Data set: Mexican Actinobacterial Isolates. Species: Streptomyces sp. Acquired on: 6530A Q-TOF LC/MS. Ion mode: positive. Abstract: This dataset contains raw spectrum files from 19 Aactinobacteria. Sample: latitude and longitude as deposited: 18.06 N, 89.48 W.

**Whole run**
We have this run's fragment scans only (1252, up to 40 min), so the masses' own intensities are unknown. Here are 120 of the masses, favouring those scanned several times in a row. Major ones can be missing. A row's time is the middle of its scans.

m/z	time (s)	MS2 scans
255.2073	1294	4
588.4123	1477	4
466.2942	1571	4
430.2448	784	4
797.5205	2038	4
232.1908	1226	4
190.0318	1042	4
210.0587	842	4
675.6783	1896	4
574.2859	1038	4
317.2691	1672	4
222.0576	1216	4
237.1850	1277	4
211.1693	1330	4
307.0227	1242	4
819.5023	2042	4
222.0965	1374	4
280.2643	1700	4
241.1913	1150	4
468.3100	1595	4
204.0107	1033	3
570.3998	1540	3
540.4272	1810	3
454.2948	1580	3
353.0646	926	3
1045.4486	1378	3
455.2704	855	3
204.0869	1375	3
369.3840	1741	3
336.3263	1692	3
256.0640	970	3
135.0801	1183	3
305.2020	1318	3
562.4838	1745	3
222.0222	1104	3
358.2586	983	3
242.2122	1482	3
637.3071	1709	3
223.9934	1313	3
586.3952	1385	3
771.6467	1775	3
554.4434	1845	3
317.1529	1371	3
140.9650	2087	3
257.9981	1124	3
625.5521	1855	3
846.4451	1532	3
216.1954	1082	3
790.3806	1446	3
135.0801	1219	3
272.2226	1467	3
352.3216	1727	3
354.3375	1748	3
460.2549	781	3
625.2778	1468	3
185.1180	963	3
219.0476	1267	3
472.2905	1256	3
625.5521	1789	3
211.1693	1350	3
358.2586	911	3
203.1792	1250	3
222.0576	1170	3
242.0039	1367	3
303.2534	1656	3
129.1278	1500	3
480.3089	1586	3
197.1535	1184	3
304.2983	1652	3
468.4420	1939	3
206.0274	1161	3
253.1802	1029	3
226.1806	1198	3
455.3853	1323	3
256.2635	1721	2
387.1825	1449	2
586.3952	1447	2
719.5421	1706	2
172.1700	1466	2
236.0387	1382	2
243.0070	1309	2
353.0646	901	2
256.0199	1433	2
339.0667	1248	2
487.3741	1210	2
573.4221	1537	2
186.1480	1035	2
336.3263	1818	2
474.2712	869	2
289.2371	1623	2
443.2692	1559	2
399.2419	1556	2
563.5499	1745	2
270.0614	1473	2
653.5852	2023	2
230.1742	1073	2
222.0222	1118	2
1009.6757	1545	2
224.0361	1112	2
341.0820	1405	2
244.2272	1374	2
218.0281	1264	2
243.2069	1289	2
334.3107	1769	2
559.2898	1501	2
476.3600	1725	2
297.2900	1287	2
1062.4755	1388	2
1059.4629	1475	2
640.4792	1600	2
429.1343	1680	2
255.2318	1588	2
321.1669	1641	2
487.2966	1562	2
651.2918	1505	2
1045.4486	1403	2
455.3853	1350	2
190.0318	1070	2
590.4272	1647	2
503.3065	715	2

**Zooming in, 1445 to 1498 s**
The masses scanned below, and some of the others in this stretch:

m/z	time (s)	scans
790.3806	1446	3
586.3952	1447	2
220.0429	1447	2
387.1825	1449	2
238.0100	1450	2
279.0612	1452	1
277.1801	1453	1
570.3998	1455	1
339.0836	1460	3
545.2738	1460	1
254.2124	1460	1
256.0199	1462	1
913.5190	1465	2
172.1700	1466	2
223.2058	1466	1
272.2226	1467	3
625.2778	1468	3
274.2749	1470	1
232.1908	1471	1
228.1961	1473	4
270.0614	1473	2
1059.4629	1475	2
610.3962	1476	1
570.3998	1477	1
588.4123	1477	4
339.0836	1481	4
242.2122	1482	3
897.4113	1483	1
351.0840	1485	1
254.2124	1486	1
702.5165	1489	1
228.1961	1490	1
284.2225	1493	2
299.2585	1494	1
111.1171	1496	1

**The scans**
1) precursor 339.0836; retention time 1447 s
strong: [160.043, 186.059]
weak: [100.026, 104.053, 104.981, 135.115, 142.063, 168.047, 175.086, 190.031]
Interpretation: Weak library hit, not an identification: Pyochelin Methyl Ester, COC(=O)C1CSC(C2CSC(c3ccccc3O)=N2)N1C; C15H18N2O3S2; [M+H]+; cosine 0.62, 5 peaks. Candidate ion formulas, none certain: C15H19N2O3S2+, score 0.24.

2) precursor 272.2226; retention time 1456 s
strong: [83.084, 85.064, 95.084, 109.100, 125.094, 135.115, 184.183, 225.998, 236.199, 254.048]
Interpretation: Composition C15H30NO3+; not identified further. Estimated probability 0.94.
Annotated peaks: 236.199 C15H26NO+; 135.115 C10H15+; 125.094 C8H13O+; 109.100 C8H13+; 95.084 C7H11+; 85.064 C5H9O+; 83.084 C6H11+

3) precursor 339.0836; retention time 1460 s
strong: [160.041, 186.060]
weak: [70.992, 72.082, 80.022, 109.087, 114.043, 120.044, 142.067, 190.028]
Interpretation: [M+H]+ of C15H18N2O3S2. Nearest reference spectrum Pyochelin Methyl Ester, COC(=O)C1CSC(C2CSC(c3ccccc3O)=N2)N1C; the fit is partial, so an isomer is as likely. Class: Organic acids and derivatives > Carboxylic acids and derivatives.
Annotated peaks: 186.060 C8H12NO2S+; 120.044 C7H6NO+; 72.082 C4H10N+

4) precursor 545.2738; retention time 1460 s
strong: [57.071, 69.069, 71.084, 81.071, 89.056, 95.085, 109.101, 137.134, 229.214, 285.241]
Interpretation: Tentatively the lipid LPI 14:0 (C23H45O12P, [M+H]+). Estimated probability 0.64.
Annotated peaks: 285.241 C17H33O3+; 229.214 C14H29O2+; 137.134 C10H17+; 109.101 C8H13+; 95.085 C7H11+; 81.071 C6H9+; 71.084 C5H11+; 69.069 C5H9+; 57.071 C4H9+

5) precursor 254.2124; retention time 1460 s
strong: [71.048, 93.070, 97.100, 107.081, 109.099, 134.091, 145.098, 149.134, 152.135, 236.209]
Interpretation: Ion formula probably C15H28NO2+. Much of the strong signal is not assigned to this ion.

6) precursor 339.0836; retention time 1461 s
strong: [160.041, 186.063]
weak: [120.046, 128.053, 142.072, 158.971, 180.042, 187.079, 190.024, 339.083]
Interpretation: Likely Pyochelin Methyl Ester, COC(=O)C1CSC(C2CSC(c3ccccc3O)=N2)N1C or a close isomer (C15H18N2O3S2, [M+H]+). Estimated probability 0.79.
Annotated peaks: 339.083 C15H19N2O3S2+ precursor; 187.079 C9H15O2S+; 160.041 C6H10NO2S+; 128.053 C6H10NS+; 120.046 C4H10NOS+
Structure candidates for C15H18N2O3S2 [M+H]+, most likely first: 14% Pyochelin Methyl Ester, COC(=O)C1CSC(C2CSC(c3ccccc3O)=N2)N1C; 14% Thiazostatin B, CN1C(C2CSC(c3ccccc3O)=N2)SCC1(C)C(=O)O; 72% not listed

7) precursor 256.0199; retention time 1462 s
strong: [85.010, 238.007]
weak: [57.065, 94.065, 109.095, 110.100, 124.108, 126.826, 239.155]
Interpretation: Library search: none. Candidate ion formulas, none certain: C11H11ClNO2S+, score 0.76. The first would be C11H10ClNO2S as [M+H]+. If C11H11ClNO2S+: fragment formulas: 238.007 C11H9ClNOS+, 94.065 C6H8N+, 85.010 C4H5S+. Losses from the precursor: H2O to 238.007.

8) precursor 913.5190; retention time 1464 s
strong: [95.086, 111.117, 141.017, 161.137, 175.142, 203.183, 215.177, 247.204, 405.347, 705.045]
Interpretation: Ion formula probably C47H77O17+. Much of the strong signal is not assigned to this ion.

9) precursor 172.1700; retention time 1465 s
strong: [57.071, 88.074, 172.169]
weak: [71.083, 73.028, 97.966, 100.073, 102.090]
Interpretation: Likely Decanamide, CCCCCCCCCC(N)=O (C10H21NO, [M+H]+). Estimated probability 0.71. Likely class: Fatty Acyls.
Annotated peaks: 172.169 C10H22NO+ precursor; 102.090 C5H12NO+ (*CCCCC(N)=O); 88.074 C4H10NO+ (*CCCC(N)=O); 57.071 C4H9+ (*CCCC)
Structure candidates for C10H21NO [M+H]+, most likely first: 71% Decanamide, CCCCCCCCCC(N)=O; 29% not listed

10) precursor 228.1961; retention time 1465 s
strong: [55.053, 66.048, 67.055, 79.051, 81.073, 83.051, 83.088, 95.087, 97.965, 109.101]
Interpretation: Composition C13H26NO2+; not identified further. Estimated probability 1.00.
Annotated peaks: 109.101 C8H13+; 95.087 C7H11+; 83.051 C5H7O+; 67.055 C5H7+; 55.053 C4H7+

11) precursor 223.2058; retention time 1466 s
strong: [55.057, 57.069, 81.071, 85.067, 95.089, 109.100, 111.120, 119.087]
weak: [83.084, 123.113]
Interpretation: Ion C15H27O+, likely [M+H]+ of C15H26O; structure open. Much of the strong signal is not assigned to this ion.

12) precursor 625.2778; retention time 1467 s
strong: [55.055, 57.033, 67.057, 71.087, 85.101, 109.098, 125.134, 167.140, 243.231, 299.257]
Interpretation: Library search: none. Candidate ion formulas, none certain: C29H47NaO11P+, score 0.37; C36H42NaO8+, score 0.11. Small ions: 125.134 C9H17+, 85.101 C6H13+, 57.033 C3H5O+, 55.055 C4H7+.

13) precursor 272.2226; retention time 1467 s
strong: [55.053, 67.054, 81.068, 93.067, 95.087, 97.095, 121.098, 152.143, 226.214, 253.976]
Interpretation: Composition C15H30NO3+; not identified further. Estimated probability 0.94.
Annotated peaks: 226.214 C14H28NO+; 152.143 C10H18N+; 95.087 C7H11+; 81.068 C6H9+; 67.054 C5H7+; 55.053 C4H7+

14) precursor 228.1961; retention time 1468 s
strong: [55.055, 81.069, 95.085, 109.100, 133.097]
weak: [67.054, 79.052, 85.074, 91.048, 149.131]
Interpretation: Composition C13H26NO2+; not identified further. Estimated probability 0.98.
Annotated peaks: 149.131 C11H17+; 109.100 C8H13+; 95.085 C7H11+; 81.069 C6H9+; 67.054 C5H7+; 55.055 C4H7+

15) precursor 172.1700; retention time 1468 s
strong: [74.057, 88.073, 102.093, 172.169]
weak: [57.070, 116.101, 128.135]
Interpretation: Composition C10H22NO+; not identified further. A better scan would help confirm this.

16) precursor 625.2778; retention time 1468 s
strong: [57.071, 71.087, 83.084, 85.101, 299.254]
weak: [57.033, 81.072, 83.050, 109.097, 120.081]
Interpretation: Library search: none. Formula: undetermined. Small ions: 85.101 C6H13+, 83.084 C6H11+, 81.072 C6H9+, 57.071 C4H9+, 57.033 C3H5O+.

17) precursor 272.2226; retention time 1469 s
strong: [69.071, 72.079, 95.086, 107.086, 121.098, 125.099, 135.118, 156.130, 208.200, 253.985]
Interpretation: Composition C15H30NO3+; not identified further.

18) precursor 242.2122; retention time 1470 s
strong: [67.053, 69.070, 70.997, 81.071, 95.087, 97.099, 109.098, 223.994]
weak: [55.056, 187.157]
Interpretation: Composition C14H28NO2+; not identified further. Much of the strong signal is not assigned to this ion.

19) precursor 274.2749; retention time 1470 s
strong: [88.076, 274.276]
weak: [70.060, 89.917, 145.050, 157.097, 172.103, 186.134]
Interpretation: Ion formula probably C16H36NO2+.

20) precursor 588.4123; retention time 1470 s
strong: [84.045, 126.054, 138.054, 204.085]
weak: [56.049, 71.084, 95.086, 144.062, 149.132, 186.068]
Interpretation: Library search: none. Formula: undetermined. Small ions: 84.045 C4H6NO+, 71.084 C5H11+, 56.049 C3H6N+. Possible markers: 84.045 (glutamate or glutamine fragment).

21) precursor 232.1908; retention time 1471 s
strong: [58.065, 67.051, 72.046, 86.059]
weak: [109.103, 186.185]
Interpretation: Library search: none. Formula: undetermined. Small ions: 86.059 C4H8NO+, 72.046 C3H6NO+, 58.065 C3H8N+.

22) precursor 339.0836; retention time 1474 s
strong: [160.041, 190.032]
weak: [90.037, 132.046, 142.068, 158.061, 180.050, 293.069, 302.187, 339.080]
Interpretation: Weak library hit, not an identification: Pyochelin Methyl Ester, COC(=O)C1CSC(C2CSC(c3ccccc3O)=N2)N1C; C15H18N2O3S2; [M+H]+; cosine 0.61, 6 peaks. Candidate ion formulas, none certain: C15H19N2O3S2+, score 0.26.

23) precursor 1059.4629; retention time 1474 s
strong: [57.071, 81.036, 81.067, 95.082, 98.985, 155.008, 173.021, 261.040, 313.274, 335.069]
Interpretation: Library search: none. Formula: undetermined. Small ions: 57.071 C4H9+.

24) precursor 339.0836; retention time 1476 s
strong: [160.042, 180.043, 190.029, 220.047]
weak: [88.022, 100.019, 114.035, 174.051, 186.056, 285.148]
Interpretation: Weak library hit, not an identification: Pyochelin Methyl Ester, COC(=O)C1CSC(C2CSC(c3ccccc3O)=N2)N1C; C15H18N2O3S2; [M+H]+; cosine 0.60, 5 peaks. Formula: undetermined.

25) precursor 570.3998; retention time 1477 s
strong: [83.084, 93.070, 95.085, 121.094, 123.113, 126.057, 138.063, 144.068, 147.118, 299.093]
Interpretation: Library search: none. Formula: undetermined. Small ions: 126.057 C6H8NO2+, 93.070 C7H9+, 83.084 C6H11+.

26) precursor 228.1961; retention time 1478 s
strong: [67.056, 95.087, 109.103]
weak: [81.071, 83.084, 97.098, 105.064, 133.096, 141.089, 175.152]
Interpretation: Composition C13H26NO2+; not identified further. Estimated probability 1.00.
Annotated peaks: 141.089 C8H13O2+; 109.103 C8H13+; 95.087 C7H11+; 83.084 C6H11+; 81.071 C6H9+; 67.056 C5H7+

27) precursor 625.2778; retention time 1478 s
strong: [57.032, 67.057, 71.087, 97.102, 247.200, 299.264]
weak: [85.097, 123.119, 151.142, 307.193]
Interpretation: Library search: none. Formula: undetermined. Small ions: 97.102 C7H13+, 71.087 C5H11+, 57.032 C3H5O+.

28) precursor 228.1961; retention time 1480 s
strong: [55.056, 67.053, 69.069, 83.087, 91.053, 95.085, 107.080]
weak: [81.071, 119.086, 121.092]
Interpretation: Composition C13H26NO2+; not identified further. Estimated probability 1.00.
Annotated peaks: 119.086 C9H11+; 95.085 C7H11+; 91.053 C7H7+; 83.087 C6H11+; 81.071 C6H9+; 69.069 C5H9+; 67.053 C5H7+

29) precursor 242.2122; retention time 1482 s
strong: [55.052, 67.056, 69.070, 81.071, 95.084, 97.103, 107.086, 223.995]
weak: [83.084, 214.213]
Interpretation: Composition C14H28NO2+; not identified further. Estimated probability 1.00.
Annotated peaks: 107.086 C8H11+; 97.103 C7H13+; 95.084 C7H11+; 83.084 C6H11+; 81.071 C6H9+; 69.070 C5H9+; 67.056 C5H7+; 55.052 C4H7+

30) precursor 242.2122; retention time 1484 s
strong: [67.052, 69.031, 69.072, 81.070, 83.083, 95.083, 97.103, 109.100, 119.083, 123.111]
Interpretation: Composition C14H28NO2+; not identified further. A better scan would help confirm this. Much of the strong signal is not assigned to this ion.

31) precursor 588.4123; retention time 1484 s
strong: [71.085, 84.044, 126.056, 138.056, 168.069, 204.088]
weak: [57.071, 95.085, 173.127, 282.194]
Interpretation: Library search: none. Formula: undetermined. Small ions: 71.085 C5H11+, 57.071 C4H9+.

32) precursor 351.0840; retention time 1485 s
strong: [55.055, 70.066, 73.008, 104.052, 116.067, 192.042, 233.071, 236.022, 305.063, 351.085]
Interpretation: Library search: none. Candidate ion formulas, none certain: C16H19N2O3S2+, score 0.46. Small ions: 70.066 C4H8N+, 55.055 C4H7+. Possible markers: 70.066 (proline immonium).

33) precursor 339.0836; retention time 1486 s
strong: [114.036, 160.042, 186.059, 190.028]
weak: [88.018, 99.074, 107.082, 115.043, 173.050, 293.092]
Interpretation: Ion C15H19N2O3S2+, likely [M+H]+ of C15H18N2O3S2; structure open. Estimated probability 0.93. Likely class: Carboxylic acids and derivatives. A better scan would help confirm this.
Annotated peaks: 293.092 C14H17N2O3S+; 186.059 C8H12NO2S+; 160.042 C6H10NO2S+; 107.082 C3H11N2O2+

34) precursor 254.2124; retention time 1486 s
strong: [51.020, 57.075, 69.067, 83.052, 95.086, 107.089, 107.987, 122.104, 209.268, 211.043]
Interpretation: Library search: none. Formula: undetermined. Small ions: 95.086 C7H11+.

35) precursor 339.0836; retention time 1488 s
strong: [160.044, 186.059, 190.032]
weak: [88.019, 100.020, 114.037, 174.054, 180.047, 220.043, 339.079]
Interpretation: Ion C15H19N2O3S2+, likely [M+H]+ of C15H18N2O3S2; structure open. Estimated probability 0.96. Likely class: Carboxylic acids and derivatives.
Annotated peaks: 339.079 C15H19N2O3S2+ precursor; 220.043 C11H10NO2S+; 190.032 C10H8NOS+; 186.059 C8H12NO2S+; 180.047 C9H10NOS+; 174.054 C10H8NO2+; 160.044 C6H10NO2S+; 114.037 C5H8NS+

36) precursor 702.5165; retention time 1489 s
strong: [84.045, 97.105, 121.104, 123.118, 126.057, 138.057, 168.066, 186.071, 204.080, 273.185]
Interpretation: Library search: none. Formula: undetermined. Small ions: 123.118 C9H15+, 84.045 C4H6NO+. Possible markers: 84.045 (glutamate or glutamine fragment).

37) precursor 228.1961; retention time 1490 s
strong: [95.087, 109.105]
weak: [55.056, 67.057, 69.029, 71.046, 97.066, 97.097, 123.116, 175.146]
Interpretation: Composition C13H26NO2+; not identified further. A better scan would help confirm this. Estimated probability 0.98.
Annotated peaks: 175.146 C13H19+; 123.116 C9H15+; 97.066 C6H9O+; 95.087 C7H11+

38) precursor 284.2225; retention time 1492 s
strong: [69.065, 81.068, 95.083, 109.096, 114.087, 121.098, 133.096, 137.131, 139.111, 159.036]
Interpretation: Ion formula probably C16H30NO3+. Much of the strong signal is not assigned to this ion.

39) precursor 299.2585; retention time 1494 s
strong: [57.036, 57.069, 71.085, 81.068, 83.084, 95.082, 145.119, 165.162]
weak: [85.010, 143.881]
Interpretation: Ion C18H35O3+, likely [M+H]+ of C18H34O3; structure open. Estimated probability 0.88.
Annotated peaks: 165.162 C12H21+; 83.084 C6H11+; 81.068 C6H9+; 71.085 C5H11+; 57.069 C4H9+
Structure candidates for C18H34O3 [M+H]+, most likely first: 21% methyl 2-tetradecyloxirane-2-carboxylate, CCCCCCCCCCCCCCC1(C(=O)OC)CO1; 79% not listed

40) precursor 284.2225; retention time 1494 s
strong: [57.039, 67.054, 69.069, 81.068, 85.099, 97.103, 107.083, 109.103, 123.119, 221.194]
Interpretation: Ion formula probably C16H30NO3+. Much of the strong signal is not assigned to this ion.

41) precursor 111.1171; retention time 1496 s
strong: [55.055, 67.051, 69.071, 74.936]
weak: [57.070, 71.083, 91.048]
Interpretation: Composition C8H15+; not identified further. Estimated probability 1.00.
Annotated peaks: 69.071 C5H9+; 57.070 C4H9+; 55.055 C4H7+

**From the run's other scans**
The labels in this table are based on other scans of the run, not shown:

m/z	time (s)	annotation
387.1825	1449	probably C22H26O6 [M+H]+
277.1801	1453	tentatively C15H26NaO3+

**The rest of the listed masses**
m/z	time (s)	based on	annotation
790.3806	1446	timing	probably [2M+NH4]+ of the molecule that gives 387.1825 (C22H26O6)
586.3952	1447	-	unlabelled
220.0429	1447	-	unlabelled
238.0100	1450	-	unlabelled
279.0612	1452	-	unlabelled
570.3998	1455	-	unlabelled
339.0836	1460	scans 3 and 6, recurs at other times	likely Pyochelin Methyl Ester or an isomer, C15H18N2O3S2 [M+H]+ (perhaps background, or a peak's tail)
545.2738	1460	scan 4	tentatively LPI 14:0, C23H45O12P [M+H]+
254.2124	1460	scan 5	tentatively C15H28NO2+ (the spectrum may be mixed)
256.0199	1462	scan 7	unlabelled
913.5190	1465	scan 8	tentatively C47H77O17+ (the spectrum may be mixed)
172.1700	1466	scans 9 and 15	likely Decanamide, C10H21NO [M+H]+
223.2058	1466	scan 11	probably C15H26O [M+H]+ (the spectrum may be mixed)
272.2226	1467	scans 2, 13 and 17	C15H30NO3+
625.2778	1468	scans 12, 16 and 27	unlabelled
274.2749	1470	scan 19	tentatively C16H36NO2+
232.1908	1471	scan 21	unlabelled
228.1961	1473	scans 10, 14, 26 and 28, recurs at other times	C13H26NO2+ (perhaps background, or a peak's tail)
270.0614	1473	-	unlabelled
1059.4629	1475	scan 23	unlabelled
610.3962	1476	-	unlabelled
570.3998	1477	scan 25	unlabelled
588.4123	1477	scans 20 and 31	unlabelled
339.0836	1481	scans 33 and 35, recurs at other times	probably C15H18N2O3S2 [M+H]+ (perhaps background, or a peak's tail)
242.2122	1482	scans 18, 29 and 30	probably C14H28NO2+ (the spectrum may be mixed)
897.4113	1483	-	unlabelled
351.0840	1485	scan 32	unlabelled
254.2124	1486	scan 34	unlabelled
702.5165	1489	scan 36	unlabelled
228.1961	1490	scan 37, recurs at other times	probably C13H26NO2+ (perhaps background, or a peak's tail)
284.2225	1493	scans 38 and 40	tentatively C16H30NO3+ (the spectrum may be mixed)
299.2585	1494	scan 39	probably C18H34O3 [M+H]+
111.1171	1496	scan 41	C8H15+

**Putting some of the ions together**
- At 1449 s, 2 masses probably come from one molecule, C22H26O6: 387.1825 [M+H]+ and 790.3806 [2M+NH4]+.